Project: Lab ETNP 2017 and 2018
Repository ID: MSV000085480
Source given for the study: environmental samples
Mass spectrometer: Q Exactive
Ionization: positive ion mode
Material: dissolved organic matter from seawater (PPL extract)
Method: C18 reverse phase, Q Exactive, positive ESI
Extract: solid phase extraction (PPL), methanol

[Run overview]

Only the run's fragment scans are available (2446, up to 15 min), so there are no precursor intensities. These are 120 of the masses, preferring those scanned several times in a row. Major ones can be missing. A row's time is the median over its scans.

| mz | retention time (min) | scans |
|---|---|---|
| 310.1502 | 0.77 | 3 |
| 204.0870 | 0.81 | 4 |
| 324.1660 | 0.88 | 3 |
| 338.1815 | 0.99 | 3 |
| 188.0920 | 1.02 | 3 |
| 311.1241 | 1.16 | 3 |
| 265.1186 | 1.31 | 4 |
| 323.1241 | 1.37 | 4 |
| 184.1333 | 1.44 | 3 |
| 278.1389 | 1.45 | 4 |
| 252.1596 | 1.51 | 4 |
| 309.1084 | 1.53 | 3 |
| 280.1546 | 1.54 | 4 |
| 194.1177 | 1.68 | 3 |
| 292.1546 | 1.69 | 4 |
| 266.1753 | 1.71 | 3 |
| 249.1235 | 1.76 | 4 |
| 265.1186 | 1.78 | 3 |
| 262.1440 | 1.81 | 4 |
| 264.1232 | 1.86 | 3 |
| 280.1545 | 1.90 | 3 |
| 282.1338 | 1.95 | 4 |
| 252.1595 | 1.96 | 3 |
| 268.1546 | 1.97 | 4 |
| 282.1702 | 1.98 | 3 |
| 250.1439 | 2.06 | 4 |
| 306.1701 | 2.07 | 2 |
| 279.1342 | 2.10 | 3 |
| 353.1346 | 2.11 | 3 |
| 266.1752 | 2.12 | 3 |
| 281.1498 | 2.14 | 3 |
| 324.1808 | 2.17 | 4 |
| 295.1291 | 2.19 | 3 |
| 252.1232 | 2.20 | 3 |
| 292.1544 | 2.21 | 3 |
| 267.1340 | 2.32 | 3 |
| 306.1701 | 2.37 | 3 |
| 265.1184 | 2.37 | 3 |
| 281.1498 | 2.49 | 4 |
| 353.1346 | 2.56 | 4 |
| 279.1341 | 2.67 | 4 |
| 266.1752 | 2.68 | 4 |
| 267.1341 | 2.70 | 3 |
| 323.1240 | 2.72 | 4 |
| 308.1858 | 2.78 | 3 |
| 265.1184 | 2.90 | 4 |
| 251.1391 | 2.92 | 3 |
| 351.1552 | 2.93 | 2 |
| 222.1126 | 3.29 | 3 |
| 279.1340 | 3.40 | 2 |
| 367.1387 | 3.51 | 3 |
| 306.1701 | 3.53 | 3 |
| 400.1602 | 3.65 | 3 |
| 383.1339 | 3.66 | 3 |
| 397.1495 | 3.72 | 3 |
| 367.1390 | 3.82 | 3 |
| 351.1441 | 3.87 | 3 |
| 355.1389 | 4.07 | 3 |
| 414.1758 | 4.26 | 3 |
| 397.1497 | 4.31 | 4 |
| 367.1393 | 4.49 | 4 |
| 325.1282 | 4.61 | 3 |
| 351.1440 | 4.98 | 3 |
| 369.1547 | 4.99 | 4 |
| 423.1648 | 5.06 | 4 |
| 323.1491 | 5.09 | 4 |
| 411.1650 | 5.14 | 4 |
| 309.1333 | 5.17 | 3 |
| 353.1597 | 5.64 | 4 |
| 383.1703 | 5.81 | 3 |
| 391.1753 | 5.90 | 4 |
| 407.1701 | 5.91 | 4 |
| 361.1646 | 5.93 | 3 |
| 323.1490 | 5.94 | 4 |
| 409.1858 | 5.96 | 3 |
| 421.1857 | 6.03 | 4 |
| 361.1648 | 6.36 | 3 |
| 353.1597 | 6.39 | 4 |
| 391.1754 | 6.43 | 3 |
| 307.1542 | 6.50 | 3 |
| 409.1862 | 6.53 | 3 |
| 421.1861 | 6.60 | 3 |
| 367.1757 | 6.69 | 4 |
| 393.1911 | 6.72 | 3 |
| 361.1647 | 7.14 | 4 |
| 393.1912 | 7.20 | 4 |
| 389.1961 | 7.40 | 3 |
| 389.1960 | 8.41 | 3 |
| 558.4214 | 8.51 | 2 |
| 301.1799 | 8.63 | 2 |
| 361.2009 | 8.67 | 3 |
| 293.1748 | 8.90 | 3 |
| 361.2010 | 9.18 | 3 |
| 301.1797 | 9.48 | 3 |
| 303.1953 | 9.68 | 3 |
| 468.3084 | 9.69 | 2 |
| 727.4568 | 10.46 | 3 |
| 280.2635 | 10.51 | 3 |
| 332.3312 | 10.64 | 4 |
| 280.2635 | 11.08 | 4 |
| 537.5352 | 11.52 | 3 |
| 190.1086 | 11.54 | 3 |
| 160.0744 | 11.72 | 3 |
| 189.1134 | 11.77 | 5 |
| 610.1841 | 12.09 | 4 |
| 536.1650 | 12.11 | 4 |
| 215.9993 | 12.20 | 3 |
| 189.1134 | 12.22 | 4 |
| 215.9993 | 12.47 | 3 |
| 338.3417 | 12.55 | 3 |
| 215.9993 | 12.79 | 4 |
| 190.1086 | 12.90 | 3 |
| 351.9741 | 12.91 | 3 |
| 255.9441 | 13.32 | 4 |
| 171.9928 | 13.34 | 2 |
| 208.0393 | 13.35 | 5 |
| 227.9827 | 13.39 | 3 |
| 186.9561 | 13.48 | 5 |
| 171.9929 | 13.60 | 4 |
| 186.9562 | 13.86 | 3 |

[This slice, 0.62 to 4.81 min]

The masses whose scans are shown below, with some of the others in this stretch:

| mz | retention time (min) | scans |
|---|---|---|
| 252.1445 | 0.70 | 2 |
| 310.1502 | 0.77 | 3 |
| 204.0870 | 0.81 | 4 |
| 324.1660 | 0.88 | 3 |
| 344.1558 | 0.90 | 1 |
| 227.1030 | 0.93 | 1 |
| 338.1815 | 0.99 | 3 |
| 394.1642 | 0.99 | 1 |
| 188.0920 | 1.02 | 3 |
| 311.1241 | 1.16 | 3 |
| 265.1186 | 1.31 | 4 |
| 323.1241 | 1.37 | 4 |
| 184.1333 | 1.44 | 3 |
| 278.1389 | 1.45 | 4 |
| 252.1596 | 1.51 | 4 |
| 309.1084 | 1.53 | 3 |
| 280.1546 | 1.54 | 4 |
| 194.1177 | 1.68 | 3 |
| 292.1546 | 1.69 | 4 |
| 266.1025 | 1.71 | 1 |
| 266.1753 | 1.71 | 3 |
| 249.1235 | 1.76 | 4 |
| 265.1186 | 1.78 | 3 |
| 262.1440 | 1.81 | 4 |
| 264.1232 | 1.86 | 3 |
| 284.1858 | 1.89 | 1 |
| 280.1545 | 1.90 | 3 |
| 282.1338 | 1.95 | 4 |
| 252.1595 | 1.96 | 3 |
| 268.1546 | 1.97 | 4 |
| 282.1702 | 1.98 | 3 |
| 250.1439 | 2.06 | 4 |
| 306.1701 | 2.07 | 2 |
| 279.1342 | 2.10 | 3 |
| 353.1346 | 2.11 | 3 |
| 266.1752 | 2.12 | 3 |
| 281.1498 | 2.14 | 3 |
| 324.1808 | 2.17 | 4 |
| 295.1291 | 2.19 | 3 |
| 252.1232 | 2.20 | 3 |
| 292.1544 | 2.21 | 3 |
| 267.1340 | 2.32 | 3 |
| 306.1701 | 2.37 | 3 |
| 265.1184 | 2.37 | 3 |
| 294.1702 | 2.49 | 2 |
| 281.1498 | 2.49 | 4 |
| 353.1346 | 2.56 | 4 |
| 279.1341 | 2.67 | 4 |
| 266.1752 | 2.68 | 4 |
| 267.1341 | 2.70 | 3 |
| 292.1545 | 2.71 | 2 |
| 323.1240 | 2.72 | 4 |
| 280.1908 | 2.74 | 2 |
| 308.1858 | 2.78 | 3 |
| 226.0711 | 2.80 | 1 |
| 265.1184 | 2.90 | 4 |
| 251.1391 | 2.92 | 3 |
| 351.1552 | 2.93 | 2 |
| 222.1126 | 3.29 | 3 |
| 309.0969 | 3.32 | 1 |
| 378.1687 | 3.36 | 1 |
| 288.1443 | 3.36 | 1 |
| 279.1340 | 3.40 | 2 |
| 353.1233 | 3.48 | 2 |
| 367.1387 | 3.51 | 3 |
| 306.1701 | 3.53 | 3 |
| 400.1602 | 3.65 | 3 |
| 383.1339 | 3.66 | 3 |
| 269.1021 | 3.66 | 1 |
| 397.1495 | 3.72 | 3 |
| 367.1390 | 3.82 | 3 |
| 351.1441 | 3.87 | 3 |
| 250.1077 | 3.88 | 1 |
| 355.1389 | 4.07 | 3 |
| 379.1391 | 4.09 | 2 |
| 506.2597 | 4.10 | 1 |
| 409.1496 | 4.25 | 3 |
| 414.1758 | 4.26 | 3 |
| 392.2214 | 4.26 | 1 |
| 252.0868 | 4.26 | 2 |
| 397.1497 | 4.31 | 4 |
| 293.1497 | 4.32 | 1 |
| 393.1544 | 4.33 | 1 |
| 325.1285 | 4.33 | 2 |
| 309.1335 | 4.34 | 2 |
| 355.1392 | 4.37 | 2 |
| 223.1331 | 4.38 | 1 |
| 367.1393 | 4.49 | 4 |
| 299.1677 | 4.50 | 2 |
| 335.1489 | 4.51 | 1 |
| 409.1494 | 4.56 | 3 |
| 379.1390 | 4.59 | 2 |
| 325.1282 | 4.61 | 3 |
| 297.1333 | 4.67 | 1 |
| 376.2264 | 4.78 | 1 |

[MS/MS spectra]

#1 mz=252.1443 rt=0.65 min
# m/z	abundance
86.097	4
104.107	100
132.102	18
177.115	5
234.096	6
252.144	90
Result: Tentative composition C10H22NO6+.
Annotated peaks: 86.097: C5H12N+ (loss of C5H10O6); 104.107: C5H14NO+ (loss of C5H8O5); 132.102: C6H14NO2+ (loss of C4H8O4); 252.144: precursor

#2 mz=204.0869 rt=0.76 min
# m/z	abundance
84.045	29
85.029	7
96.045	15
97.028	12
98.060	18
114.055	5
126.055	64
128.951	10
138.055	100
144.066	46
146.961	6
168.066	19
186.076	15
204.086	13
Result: The ion is C8H14NO5+.
Annotated peaks: 84.045: C4H6NO+ (loss of C4H8O4); 85.029: C4H5O2+ (loss of C4H9NO3); 96.045: C5H6NO+ (loss of C3H8O4); 97.028: C5H5O2+ (loss of C3H9NO3); 98.060: C5H8NO+ (loss of C3H6O4); 114.055: C5H8NO2+ (loss of C3H6O3); 126.055: C6H8NO2+ (loss of C2H6O3); 138.055: C7H8NO2+; 144.066: C6H10NO3+ (loss of C2H4O2); 168.066: C8H10NO3+ (loss of 2 H2O); 186.076: C8H12NO4+ (loss of H2O); 204.086: precursor

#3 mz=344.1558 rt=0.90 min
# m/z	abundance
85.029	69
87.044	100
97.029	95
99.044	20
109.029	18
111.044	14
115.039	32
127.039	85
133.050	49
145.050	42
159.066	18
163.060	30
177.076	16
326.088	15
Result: Ion C12H26NO10+, likely [M+NH4]+ of C12H22O10; structure open. Class: Organooxygen compounds.
Annotated peaks: 85.029: C4H5O2+; 87.044: C4H7O2+; 97.029: C5H5O2+; 99.044: C5H7O2+; 109.029: C6H5O2+; 111.044: C6H7O2+; 115.039: C5H7O3+; 127.039: C6H7O3+; 133.050: C5H9O4+; 145.050: C6H9O4+; 159.066: C7H11O4+; 163.060: C6H11O5+ (loss of C6H15NO5); 177.076: C7H13O5+ (loss of C5H13NO5)

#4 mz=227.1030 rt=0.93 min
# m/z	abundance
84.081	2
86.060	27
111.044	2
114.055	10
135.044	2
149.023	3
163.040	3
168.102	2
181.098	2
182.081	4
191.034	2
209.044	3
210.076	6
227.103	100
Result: Ion C10H15N2O4+, likely [M+H]+ of C10H14N2O4; structure open.
Annotated peaks: 84.081: C5H10N+ (loss of C5H5NO4); 86.060: C4H8NO+ (loss of C6H7NO3); 111.044: C6H7O2+ (loss of C4H8N2O2); 114.055: C5H8NO2+ (loss of C5H7NO2); 135.044: C8H7O2+ (loss of C2H8N2O2); 149.023: C8H5O3+; 168.102: C9H14NO2+ (loss of CHNO2); 181.098: C9H13N2O2+ (loss of CH2O2); 182.081: C9H12NO3+ (loss of CH3NO); 210.076: C10H12NO4+ (loss of NH3); 227.103: precursor

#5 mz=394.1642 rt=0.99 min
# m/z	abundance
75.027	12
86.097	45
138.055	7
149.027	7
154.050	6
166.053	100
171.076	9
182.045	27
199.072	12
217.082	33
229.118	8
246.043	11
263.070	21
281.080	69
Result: Ion C15H28N3O7S+, likely [M+H]+ of C15H27N3O7S; structure open.
Annotated peaks: 75.027: C3H7S+; 86.097: C5H12N+; 138.055: C7H8NO2+; 149.027: C5H9O3S+; 154.050: C7H8NO3+; 166.053: C5H12NO3S+; 171.076: C7H11N2O3+; 182.045: C8H8NO4+; 199.072: C8H11N2O4+ (loss of C7H17NO3S); 217.082: C8H13N2O5+ (loss of C7H15NO2S); 229.118: C10H17N2O4+ (loss of C5H11NO3S); 246.043: C9H12NO5S+ (loss of C6H16N2O2); 263.070: C9H15N2O5S+ (loss of C6H13NO2); 281.080: C9H17N2O6S+ (loss of C6H11NO)
Ranked candidates for C15H27N3O7S [M+H]+: CCC(C)C(N)C(=O)NC(CC(=O)O)C(=O)NC(CCS(C)=O)C(=O)O (in silico) (0.12); CC(C)CC(N)C(=O)NC(CC(=O)O)C(=O)NC(CCS(C)=O)C(=O)O (in silico) (0.08); something else (0.80)

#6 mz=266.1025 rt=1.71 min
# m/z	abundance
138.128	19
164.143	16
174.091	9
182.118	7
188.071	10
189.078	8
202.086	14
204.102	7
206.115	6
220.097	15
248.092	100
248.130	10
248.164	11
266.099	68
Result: Ion C13H16NO5+, likely [M+H]+ of C13H15NO5; structure open.
Annotated peaks: 174.091: C11H12NO+ (loss of C2H4O4); 182.118: C10H16NO2+ (loss of C3O3); 188.071: C11H10NO2+ (loss of C2H6O3); 202.086: C12H12NO2+ (loss of CH2O2 + H2O); 204.102: C12H14NO2+ (loss of CH2O3); 220.097: C12H14NO3+ (loss of CH2O2); 248.092: C13H14NO4+ (loss of H2O)

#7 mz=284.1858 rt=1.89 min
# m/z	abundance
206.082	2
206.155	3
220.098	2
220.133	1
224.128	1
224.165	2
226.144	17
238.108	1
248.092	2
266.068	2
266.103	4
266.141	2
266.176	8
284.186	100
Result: The ion is C15H26NO4+.
Annotated peaks: 206.155: C13H20NO+ (loss of C2H6O3); 220.133: C13H18NO2+; 224.128: C12H18NO3+ (loss of C3H8O); 224.165: C13H22NO2+ (loss of C2H4O2); 226.144: C12H20NO3+ (loss of C3H6O); 266.176: C15H24NO3+ (loss of H2O); 284.186: precursor

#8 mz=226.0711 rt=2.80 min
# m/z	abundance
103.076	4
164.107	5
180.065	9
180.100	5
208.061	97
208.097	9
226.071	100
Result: Ion C10H12NO5+, likely [M+H]+ of C10H11NO5; structure open.
Annotated peaks: 180.065: C9H10NO3+ (loss of CH2O2); 208.061: C10H10NO4+ (loss of H2O); 226.071: precursor

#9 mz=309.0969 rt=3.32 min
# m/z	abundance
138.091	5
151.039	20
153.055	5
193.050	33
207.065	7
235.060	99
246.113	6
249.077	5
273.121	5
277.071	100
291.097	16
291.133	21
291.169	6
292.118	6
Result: Ion C15H17O7+, likely [M+H]+ of C15H16O7; structure open.
Annotated peaks: 151.039: C8H7O3+ (loss of C7H10O4); 153.055: C8H9O3+ (loss of C7H8O4); 193.050: C10H9O4+ (loss of C5H8O3); 207.065: C11H11O4+ (loss of C4H6O3); 235.060: C12H11O5+ (loss of C3H6O2); 277.071: C14H13O6+ (loss of CH4O)

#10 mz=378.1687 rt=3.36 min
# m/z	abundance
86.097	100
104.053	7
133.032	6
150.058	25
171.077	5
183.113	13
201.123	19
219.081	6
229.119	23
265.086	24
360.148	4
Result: Ion C15H28N3O6S+, likely [M+H]+ of C15H27N3O6S; structure open.
Annotated peaks: 86.097: C5H12N+; 104.053: C4H10NS+; 133.032: C5H9O2S+; 150.058: C5H12NO2S+; 171.077: C7H11N2O3+; 183.113: C9H15N2O2+ (loss of C6H13NO4S); 201.123: C9H17N2O3+ (loss of C6H11NO3S); 219.081: C8H15N2O3S+ (loss of C7H13NO3); 229.119: C10H17N2O4+ (loss of C5H11NO2S); 265.086: C9H17N2O5S+ (loss of C6H11NO)
Ranked candidates for C15H27N3O6S [M+H]+: Ile-Asp-Met, CCC(C)C(N)C(=O)NC(CC(=O)O)C(=O)NC(CCSC)C(=O)O (0.50); something else (0.50)

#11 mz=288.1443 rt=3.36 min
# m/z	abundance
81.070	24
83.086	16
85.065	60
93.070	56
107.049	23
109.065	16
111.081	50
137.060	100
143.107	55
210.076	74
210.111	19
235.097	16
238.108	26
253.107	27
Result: The ion is C13H22NO6+.
Annotated peaks: 81.070: C6H9+; 83.086: C6H11+; 85.065: C5H9O+; 93.070: C7H9+ (loss of C6H13NO6); 107.049: C7H7O+ (loss of C6H15NO5); 109.065: C7H9O+ (loss of C6H13NO5); 111.081: C7H11O+ (loss of C6H11NO5); 137.060: C8H9O2+ (loss of C5H13NO4); 143.107: C8H15O2+ (loss of C5H7NO4); 210.076: C10H12NO4+; 235.097: C13H15O4+ (loss of 2 H2O + NH3); 238.108: C12H16NO4+; 253.107: C13H17O5+ (loss of H2O + NH3)

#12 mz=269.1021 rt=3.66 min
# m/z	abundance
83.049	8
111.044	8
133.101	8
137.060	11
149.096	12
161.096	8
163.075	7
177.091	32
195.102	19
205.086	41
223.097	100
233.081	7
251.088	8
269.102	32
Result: Ion C13H17O6+, likely [M+H]+ of C13H16O6; structure open.
Annotated peaks: 83.049: C5H7O+ (loss of C8H10O5); 111.044: C6H7O2+ (loss of C7H10O4); 137.060: C8H9O2+ (loss of C5H8O4); 149.096: C10H13O+ (loss of C3H4O5); 161.096: C11H13O+ (loss of C2H4O5); 163.075: C10H11O2+ (loss of C3H6O4); 177.091: C11H13O2+ (loss of C2H4O4); 195.102: C11H15O3+ (loss of C2H2O3); 205.086: C12H13O3+ (loss of CH2O2 + H2O); 223.097: C12H15O4+ (loss of CH2O2); 233.081: C13H13O4+ (loss of 2 H2O); 269.102: precursor

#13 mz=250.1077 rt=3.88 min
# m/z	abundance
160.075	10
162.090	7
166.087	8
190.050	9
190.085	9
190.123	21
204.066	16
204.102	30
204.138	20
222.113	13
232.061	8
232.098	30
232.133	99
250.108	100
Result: The ion is C13H16NO4+.
Annotated peaks: 160.075: C10H10NO+ (loss of C3H6O3); 166.087: C9H12NO2+ (loss of C4H4O2); 190.050: C10H8NO3+ (loss of C3H8O); 204.066: C11H10NO3+ (loss of C2H6O); 204.102: C12H14NO2+ (loss of CH2O2); 222.113: C12H16NO3+ (loss of CO); 232.098: C13H14NO3+ (loss of H2O); 250.108: precursor

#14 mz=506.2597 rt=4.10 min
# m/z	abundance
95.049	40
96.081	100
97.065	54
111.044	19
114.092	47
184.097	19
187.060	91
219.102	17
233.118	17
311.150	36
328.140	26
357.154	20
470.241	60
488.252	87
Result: Ion C23H40NO11+, likely [M+H]+ of C23H39NO11; structure open.
Annotated peaks: 95.049: C6H7O+; 96.081: C6H10N+; 97.065: C6H9O+; 111.044: C6H7O2+; 114.092: C6H12NO+; 184.097: C9H14NO3+; 187.060: C8H11O5+; 219.102: C13H15O3+; 233.118: C14H17O3+; 311.150: C16H23O6+ (loss of C7H17NO5); 328.140: C15H22NO7+ (loss of C8H18O4); 357.154: C17H25O8+ (loss of C6H15NO3)

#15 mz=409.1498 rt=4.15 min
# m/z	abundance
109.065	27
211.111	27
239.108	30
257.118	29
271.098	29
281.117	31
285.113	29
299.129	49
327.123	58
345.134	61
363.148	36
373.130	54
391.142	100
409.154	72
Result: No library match. No confident formula. Losses from the precursor: 2 H2O to 373.130, CH2O2 + H2O to 345.134. By mass alone: 109.065 C7H9O+.

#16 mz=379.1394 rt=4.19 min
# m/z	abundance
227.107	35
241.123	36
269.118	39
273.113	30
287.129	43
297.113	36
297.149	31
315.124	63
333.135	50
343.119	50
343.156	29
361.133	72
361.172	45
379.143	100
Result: The ion is C19H23O8+.
Annotated peaks: 227.107: C15H15O2+ (loss of C4H8O6); 241.123: C16H17O2+ (loss of C3H6O6); 269.118: C17H17O3+ (loss of C2H6O5); 273.113: C16H17O4+ (loss of C3H6O4); 287.129: C17H19O4+ (loss of C2H4O4); 297.113: C18H17O4+; 379.143: precursor

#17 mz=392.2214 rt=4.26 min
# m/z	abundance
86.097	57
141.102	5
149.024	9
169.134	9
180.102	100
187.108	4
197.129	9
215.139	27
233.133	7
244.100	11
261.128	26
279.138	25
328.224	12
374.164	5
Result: Ion C17H34N3O5S+, likely [M+H]+ of C17H33N3O5S; structure open.
Annotated peaks: 86.097: C5H12N+; 141.102: C7H13N2O+; 149.024: C8H5O3+; 169.134: C9H17N2O+; 180.102: C10H14NO2+; 187.108: C8H15N2O3+; 197.129: C10H17N2O2+ (loss of C7H17NO3S); 215.139: C10H19N2O3+ (loss of C7H15NO2S); 244.100: C11H18NO3S+ (loss of C6H16N2O2); 261.128: C11H21N2O3S+ (loss of C6H13NO2); 279.138: C11H23N2O4S+ (loss of C6H11NO); 328.224: C16H30N3O4+ (loss of CH4OS)

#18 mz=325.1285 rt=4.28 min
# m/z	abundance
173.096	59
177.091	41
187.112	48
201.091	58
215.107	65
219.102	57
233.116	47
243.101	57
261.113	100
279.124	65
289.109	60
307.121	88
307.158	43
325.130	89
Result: Ion C16H21O7+, likely [M+H]+ of C16H20O7; structure open.
Annotated peaks: 173.096: C12H13O+ (loss of C4H8O6); 177.091: C11H13O2+ (loss of C5H8O5); 187.112: C13H15O+ (loss of C3H6O6); 201.091: C13H13O2+ (loss of C3H8O5); 215.107: C14H15O2+ (loss of C2H6O5); 219.102: C13H15O3+ (loss of C3H6O4); 243.101: C15H15O3+; 261.113: C15H17O4+ (loss of CH2O2 + H2O); 325.130: precursor

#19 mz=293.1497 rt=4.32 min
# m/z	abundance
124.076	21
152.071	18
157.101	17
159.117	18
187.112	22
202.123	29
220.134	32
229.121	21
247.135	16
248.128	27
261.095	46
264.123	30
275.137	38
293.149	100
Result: The ion is C15H21N2O4+. A better scan would help confirm this.
Annotated peaks: 124.076: C7H10NO+ (loss of C8H11NO3); 152.071: C8H10NO2+ (loss of C7H11NO2); 157.101: C12H13+ (loss of C3H8N2O4); 159.117: C12H15+ (loss of C3H6N2O4); 187.112: C13H15O+ (loss of C2H6N2O3); 202.123: C13H16NO+ (loss of C2H5NO3); 220.134: C13H18NO2+ (loss of C2H3NO2); 248.128: C14H18NO3+ (loss of CH3NO); 264.123: C14H18NO4+ (loss of CH3N); 293.149: precursor
Ranked candidates for C15H20N2O4 [M+H]+: Epiderstatin, CC1CC(C)C(O)=NC1=CC(=O)CC1CC(=O)N=C(O)C1 (0.12); Bripiodionen, CC(C)C1OC(=C2C(=O)C(CC(N)=O)N=C2O)C=CC1C (0.07); CC1CC(C)C(=O)C(C(=N)CC2CC(=O)NC(=O)C2)C1=O (0.05); CC1(C)CC(=O)C(C(=N)CC2CC(=O)NC(=O)C2)=C(O)C1 (0.03); something else (0.73)

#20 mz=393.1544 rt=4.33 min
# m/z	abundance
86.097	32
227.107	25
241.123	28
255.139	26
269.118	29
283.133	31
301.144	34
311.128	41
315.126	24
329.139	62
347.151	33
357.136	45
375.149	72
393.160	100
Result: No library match. No confident formula. Losses from the precursor: CH2O2 + H2O to 329.139. By mass alone: 86.097 C5H12N+. Commonly read as 86.097 (leucine or isoleucine immonium), though other structures fit.

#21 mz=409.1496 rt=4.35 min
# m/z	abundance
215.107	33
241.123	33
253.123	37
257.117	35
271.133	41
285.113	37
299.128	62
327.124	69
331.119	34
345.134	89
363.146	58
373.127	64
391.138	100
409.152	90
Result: Tentatively Eurycomanone, C=C1C(O)C2(O)OCC34C(CC5C(C)=CC(=O)C(O)C5(C)C23)OC(=O)C(O)C14O or a related isomer (C20H24O9, [M+H]+).
Annotated peaks: 215.107: C14H15O2+ (loss of C6H10O7); 241.123: C16H17O2+ (loss of C4H8O7); 253.123: C17H17O2+ (loss of C3H8O7); 257.117: C16H17O3+ (loss of C4H8O6); 271.133: C17H19O3+ (loss of C3H6O6); 285.113: C17H17O4+ (loss of C3H8O5); 299.128: C18H19O4+ (loss of C2H6O5); 327.124: C19H19O5+; 345.134: C19H21O6+ (loss of CH2O2 + H2O); 373.127: C20H21O7+ (loss of 2 H2O); 391.138: C20H23O8+ (loss of H2O); 409.152: precursor
Ranked candidates for C20H24O9 [M+H]+: Eurycomanone, C=C1C(O)C2(O)OCC34C(CC5C(C)=CC(=O)C(O)C5(C)C23)OC(=O)C(O)C14O (0.19); CC1C(=O)OC2C(O)C34C5CC(C(C)(C)C)C36CC(=O)OC6OC4(C(=O)O5)C12O (0.09); CC1=CC(=O)C(O)C2(C)C1CC1OC(=O)C(O)C3(O)C(C)C4(O)C(=O)OCC13C42 (0.07); something else (0.65)

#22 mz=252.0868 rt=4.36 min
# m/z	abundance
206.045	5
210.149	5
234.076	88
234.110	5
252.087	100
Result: The ion is C12H14NO5+.
Annotated peaks: 206.045: C10H8NO4+ (loss of C2H6O); 234.076: C12H12NO4+ (loss of H2O); 252.087: precursor

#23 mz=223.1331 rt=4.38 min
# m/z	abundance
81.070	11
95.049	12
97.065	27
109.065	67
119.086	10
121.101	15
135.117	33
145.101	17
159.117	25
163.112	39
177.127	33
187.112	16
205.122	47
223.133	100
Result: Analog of Terrecyclic Acid (C=C1C(=O)CC2C3CCC(C(=O)O)C12CC3(C)C); mass difference -26.0157, -C2H2. 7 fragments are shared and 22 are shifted. Likely C13H18O3, observed as [M+H]+. The link is tentative.
Annotated peaks: 81.070: C6H9+ (loss of C7H10O3); 97.065: C6H9O+ (loss of C7H10O2); 109.065: C7H9O+ (loss of C6H10O2); 119.086: C9H11+ (loss of C4H8O3); 121.101: C9H13+ (loss of C4H6O3); 135.117: C10H15+ (loss of C3H4O3); 159.117: C12H15+ (loss of CH2O2 + H2O); 163.112: C11H15O+ (loss of C2H4O2); 177.127: C12H17O+ (loss of CH2O2); 187.112: C13H15O+ (loss of 2 H2O); 205.122: C13H17O2+ (loss of H2O); 223.133: precursor

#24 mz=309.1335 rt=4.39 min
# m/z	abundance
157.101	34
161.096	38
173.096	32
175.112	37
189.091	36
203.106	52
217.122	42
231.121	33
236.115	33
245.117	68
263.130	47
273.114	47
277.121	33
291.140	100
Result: Ion C16H21O6+, likely [M+H]+ of C16H20O6; structure open.
Annotated peaks: 157.101: C12H13+ (loss of C4H8O6); 161.096: C11H13O+ (loss of C5H8O5); 173.096: C12H13O+ (loss of C4H8O5); 175.112: C12H15O+ (loss of C4H6O5); 189.091: C12H13O2+ (loss of C4H8O4); 203.106: C13H15O2+ (loss of C3H6O4); 217.122: C14H17O2+ (loss of C2H4O4); 245.117: C15H17O3+ (loss of CH2O2 + H2O)
Ranked candidates for C16H20O6 [M+H]+: Cornexistin, CC=C1CC2=C(C(=O)OC2=O)C(CCC)C(O)C(=O)CC1O (0.35); something else (0.65)

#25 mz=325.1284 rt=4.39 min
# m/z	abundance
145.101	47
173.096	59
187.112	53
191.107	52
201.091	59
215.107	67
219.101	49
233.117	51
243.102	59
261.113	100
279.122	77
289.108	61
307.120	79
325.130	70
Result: Ion C16H21O7+, likely [M+H]+ of C16H20O7; structure open.
Annotated peaks: 173.096: C12H13O+ (loss of C4H8O6); 187.112: C13H15O+ (loss of C3H6O6); 191.107: C12H15O2+ (loss of C4H6O5); 201.091: C13H13O2+ (loss of C3H8O5); 215.107: C14H15O2+ (loss of C2H6O5); 219.101: C13H15O3+ (loss of C3H6O4); 233.117: C14H17O3+ (loss of C2H4O4); 243.102: C15H15O3+; 261.113: C15H17O4+ (loss of CH2O2 + H2O); 279.122: C15H19O5+ (loss of CH2O2); 325.130: precursor

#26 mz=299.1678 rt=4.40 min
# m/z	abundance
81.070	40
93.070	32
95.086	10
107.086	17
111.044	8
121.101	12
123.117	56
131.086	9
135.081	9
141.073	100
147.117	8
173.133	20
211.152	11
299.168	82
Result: Tentative composition C16H27O3S+. A better scan would help confirm this.
Annotated peaks: 81.070: C6H9+; 93.070: C7H9+; 95.086: C7H11+; 107.086: C8H11+ (loss of C8H16O3S); 111.044: C6H7O2+ (loss of C10H20OS); 121.101: C9H13+ (loss of C7H14O3S); 123.117: C9H15+ (loss of C7H12O3S); 131.086: C10H11+; 135.081: C9H11O+ (loss of C7H16O2S); 141.073: C8H13S+ (loss of C8H14O3); 147.117: C11H15+ (loss of C5H12O3S); 173.133: C13H17+; 211.152: C13H23S+ (loss of C3H4O3); 299.168: precursor

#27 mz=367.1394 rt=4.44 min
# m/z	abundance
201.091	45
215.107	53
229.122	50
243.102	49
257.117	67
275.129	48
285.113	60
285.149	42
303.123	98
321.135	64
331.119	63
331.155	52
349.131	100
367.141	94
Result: Ion C18H23O8+, likely [M+H]+ of C18H22O8; structure open.
Annotated peaks: 201.091: C13H13O2+ (loss of C5H10O6); 215.107: C14H15O2+ (loss of C4H8O6); 229.122: C15H17O2+ (loss of C3H6O6); 243.102: C15H15O3+ (loss of C3H8O5); 257.117: C16H17O3+ (loss of C2H6O5); 275.129: C16H19O4+ (loss of C2H4O4); 285.113: C17H17O4+; 303.123: C17H19O5+ (loss of CH2O2 + H2O); 331.119: C18H19O6+ (loss of 2 H2O); 367.141: precursor

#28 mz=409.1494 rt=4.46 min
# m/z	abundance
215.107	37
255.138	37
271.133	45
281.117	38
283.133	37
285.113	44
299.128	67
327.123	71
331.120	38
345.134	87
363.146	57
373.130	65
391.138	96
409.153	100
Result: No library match. No confident formula. Losses from the precursor: H2O to 391.138, CH2O2 + H2O to 345.134.

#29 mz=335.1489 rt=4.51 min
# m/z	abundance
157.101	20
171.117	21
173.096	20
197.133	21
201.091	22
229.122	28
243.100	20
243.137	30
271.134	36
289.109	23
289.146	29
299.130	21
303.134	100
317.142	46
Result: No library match. No confident formula. Losses from the precursor: CH2O2 + H2O to 271.134, C6H10O5 to 173.096. By mass alone: 171.117 C13H15+, 157.101 C12H13+.

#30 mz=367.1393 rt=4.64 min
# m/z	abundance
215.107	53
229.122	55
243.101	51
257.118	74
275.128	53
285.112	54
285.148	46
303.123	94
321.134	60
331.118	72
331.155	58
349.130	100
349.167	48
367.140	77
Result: Ion C18H23O8+, likely [M+H]+ of C18H22O8; structure open.
Annotated peaks: 215.107: C14H15O2+ (loss of C4H8O6); 229.122: C15H17O2+ (loss of C3H6O6); 243.101: C15H15O3+ (loss of C3H8O5); 257.118: C16H17O3+ (loss of C2H6O5); 275.128: C16H19O4+ (loss of C2H4O4); 285.112: C17H17O4+; 303.123: C17H19O5+ (loss of CH2O2 + H2O); 321.134: C17H21O6+ (loss of CH2O2); 331.118: C18H19O6+ (loss of 2 H2O); 367.140: precursor

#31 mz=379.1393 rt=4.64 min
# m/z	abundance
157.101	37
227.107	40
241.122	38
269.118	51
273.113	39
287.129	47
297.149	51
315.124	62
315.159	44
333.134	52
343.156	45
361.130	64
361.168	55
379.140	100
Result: The ion is C19H23O8+.
Annotated peaks: 157.101: C12H13+; 227.107: C15H15O2+ (loss of C4H8O6); 241.122: C16H17O2+ (loss of C3H6O6); 269.118: C17H17O3+ (loss of C2H6O5); 273.113: C16H17O4+ (loss of C3H6O4); 287.129: C17H19O4+ (loss of C2H4O4); 333.134: C18H21O6+ (loss of CH2O2); 379.140: precursor

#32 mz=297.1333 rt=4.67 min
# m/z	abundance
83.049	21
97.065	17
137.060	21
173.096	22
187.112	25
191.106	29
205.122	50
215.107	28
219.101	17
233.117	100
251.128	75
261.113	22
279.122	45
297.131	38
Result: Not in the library, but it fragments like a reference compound (CC1C(=O)OC2C1CCC1(C)C(=O)C(=O)C(O)C(C)C21) offset by +15.9949 = +O. 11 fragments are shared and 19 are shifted. Ion C15H21O6+, neutral C15H20O6. The scaffold is a hypothesis.
Annotated peaks: 83.049: C5H7O+; 97.065: C6H9O+; 173.096: C12H13O+ (loss of C3H8O5); 187.112: C13H15O+ (loss of C2H6O5); 191.106: C12H15O2+ (loss of C3H6O4); 205.122: C13H17O2+ (loss of C2H4O4); 215.107: C14H15O2+; 233.117: C14H17O3+ (loss of CH2O2 + H2O); 251.128: C14H19O4+ (loss of CH2O2); 261.113: C15H17O4+ (loss of 2 H2O); 279.122: C15H19O5+ (loss of H2O); 297.131: precursor

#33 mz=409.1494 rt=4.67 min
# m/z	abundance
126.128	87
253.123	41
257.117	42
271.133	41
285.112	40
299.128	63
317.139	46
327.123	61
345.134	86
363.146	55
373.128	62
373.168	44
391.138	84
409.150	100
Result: Ion C20H25O9+, likely [M+H]+ of C20H24O9; structure open.
Annotated peaks: 253.123: C17H17O2+ (loss of C3H8O7); 257.117: C16H17O3+ (loss of C4H8O6); 271.133: C17H19O3+ (loss of C3H6O6); 285.112: C17H17O4+ (loss of C3H8O5); 299.128: C18H19O4+ (loss of C2H6O5); 317.139: C18H21O5+ (loss of C2H4O4); 327.123: C19H19O5+; 345.134: C19H21O6+ (loss of CH2O2 + H2O); 373.128: C20H21O7+ (loss of 2 H2O); 391.138: C20H23O8+ (loss of H2O); 409.150: precursor

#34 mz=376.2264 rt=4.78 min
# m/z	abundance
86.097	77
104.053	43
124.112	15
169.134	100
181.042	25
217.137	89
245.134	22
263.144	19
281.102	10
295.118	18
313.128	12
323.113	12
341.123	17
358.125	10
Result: Ion C17H34N3O4S+, likely [M+H]+ of C17H33N3O4S; structure open.
Annotated peaks: 86.097: C5H12N+; 104.053: C4H10NS+; 124.112: C8H14N+; 169.134: C9H17N2O+; 217.137: C10H21N2OS+ (loss of C7H13NO3); 263.144: C14H21N3S+•
Ranked candidates for C17H33N3O4S [M+H]+: Leu-Met-Leu, CSCCC(NC(=O)C(N)CC(C)C)C(=O)NC(CC(C)C)C(=O)O (0.18); Met-Leu-Leu, CSCCC(N)C(=O)NC(CC(C)C)C(=O)NC(CC(C)C)C(=O)O (0.11); Ile-Met-Leu, CCC(C)C(N)C(=O)NC(CCSC)C(=O)NC(CC(C)C)C(=O)O (0.08); Leu-Met-Ile, CCC(C)C(NC(=O)C(CCSC)NC(=O)C(N)CC(C)C)C(=O)O (0.07); Ile-Met-Ile, CCC(C)C(N)C(=O)NC(CCSC)C(=O)NC(C(=O)O)C(C)CC (0.05); something else (0.51)

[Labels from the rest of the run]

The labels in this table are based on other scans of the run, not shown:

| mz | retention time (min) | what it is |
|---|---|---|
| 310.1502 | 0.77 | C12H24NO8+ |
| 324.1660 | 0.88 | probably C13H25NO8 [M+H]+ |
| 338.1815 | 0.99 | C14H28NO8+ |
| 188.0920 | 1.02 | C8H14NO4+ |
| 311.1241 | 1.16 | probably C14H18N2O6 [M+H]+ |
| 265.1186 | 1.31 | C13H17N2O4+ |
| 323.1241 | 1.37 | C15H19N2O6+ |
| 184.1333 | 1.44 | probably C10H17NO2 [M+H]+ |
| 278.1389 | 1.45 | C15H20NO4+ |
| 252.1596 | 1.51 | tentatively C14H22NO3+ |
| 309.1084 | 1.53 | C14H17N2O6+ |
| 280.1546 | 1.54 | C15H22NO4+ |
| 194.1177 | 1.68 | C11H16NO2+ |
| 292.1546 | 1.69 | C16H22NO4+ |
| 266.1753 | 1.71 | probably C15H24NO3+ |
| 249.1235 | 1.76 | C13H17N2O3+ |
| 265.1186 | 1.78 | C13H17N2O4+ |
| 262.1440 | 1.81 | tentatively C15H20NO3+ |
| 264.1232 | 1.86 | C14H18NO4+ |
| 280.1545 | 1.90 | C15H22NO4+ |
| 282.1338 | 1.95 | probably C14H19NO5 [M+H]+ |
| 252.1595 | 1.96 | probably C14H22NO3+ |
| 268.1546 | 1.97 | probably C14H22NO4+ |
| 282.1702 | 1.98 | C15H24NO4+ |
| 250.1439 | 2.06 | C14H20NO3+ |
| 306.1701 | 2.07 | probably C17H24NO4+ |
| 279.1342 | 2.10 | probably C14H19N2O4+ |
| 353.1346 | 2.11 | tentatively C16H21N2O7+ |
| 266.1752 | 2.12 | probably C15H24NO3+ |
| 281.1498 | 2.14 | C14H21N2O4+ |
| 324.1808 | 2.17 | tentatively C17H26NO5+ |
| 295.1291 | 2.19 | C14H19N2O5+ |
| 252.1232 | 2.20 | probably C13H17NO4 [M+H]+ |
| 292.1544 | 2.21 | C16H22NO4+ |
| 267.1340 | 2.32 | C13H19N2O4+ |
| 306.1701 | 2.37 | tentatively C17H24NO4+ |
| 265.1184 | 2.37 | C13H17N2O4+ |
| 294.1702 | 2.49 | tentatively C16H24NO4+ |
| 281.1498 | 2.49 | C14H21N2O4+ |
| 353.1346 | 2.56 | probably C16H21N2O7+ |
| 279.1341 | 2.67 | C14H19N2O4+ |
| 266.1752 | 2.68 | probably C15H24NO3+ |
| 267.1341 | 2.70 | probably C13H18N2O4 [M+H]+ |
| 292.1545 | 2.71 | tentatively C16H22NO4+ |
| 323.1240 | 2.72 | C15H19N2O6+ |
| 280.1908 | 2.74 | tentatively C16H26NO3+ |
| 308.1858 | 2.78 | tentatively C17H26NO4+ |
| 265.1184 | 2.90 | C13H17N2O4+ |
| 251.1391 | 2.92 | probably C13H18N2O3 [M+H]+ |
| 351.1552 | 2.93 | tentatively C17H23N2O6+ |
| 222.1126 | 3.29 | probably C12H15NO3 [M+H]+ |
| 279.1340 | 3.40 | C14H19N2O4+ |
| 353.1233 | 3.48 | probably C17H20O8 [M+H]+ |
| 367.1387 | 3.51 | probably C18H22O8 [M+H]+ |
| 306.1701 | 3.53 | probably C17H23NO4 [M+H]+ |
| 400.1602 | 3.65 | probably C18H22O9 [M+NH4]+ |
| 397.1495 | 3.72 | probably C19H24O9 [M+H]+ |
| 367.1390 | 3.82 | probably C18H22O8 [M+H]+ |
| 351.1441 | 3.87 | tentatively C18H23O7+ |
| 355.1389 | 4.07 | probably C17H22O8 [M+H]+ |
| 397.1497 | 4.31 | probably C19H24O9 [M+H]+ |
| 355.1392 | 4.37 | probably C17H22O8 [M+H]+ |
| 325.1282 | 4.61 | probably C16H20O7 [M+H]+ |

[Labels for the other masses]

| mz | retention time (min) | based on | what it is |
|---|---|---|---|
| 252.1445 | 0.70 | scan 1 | tentatively C10H22NO6+ |
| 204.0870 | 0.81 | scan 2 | C8H14NO5+ |
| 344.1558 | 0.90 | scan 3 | probably C12H22O10 [M+NH4]+ |
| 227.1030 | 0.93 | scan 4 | probably C10H14N2O4 [M+H]+ |
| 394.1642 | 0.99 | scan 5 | probably C15H27N3O7S [M+H]+ |
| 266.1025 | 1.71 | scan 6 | probably C13H15NO5 [M+H]+ |
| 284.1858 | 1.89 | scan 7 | C15H26NO4+ |
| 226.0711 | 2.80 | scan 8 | probably C10H11NO5 [M+H]+ |
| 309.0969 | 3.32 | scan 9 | probably C15H16O7 [M+H]+ |
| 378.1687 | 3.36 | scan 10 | probably C15H27N3O6S [M+H]+ |
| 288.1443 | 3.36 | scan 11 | C13H22NO6+ |
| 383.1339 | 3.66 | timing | probably [M+H]+ of the molecule that gives 400.1602 (C18H22O9) |
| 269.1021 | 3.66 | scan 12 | probably C13H16O6 [M+H]+ |
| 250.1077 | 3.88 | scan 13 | C13H16NO4+ |
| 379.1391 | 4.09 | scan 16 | C19H23O8+ |
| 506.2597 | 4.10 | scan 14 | probably C23H39NO11 [M+H]+ |
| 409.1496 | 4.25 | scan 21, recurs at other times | tentatively Eurycomanone or an isomer, C20H24O9 [M+H]+ (perhaps background, or a peak's tail) |
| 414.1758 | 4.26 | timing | probably [M+NH4]+ of the molecule that gives 397.1497 (C19H24O9) |
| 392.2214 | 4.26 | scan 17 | probably C17H33N3O5S [M+H]+ |
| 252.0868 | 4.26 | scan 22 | C12H14NO5+ |
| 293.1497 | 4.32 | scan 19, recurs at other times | probably C15H21N2O4+ (perhaps background, or a peak's tail) |
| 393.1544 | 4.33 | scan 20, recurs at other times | no label (perhaps background, or a peak's tail) |
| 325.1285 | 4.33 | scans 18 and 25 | probably C16H20O7 [M+H]+ |
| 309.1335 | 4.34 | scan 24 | probably C16H20O6 [M+H]+ |
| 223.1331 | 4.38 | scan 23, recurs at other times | probably C13H18O3 [M+H]+ (perhaps background, or a peak's tail) |
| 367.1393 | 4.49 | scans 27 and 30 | probably C18H22O8 [M+H]+ |
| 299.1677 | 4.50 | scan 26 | tentatively C16H27O3S+ |
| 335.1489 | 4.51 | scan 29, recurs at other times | no label (perhaps background, or a peak's tail) |
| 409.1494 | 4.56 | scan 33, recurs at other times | probably C20H24O9 [M+H]+ (perhaps background, or a peak's tail) |
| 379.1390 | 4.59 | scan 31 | C19H23O8+ |
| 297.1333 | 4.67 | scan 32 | C15H21O6+ |
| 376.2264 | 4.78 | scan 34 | probably C17H33N3O4S [M+H]+ |

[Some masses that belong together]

- At 3.65 min, 2 masses probably come from one molecule, C18H22O9: 400.1602 [M+NH4]+ and 383.1339 [M+H]+.
- At 4.31 min, 2 masses probably come from one molecule, C19H24O9: 397.1497 [M+H]+ and 414.1758 [M+NH4]+.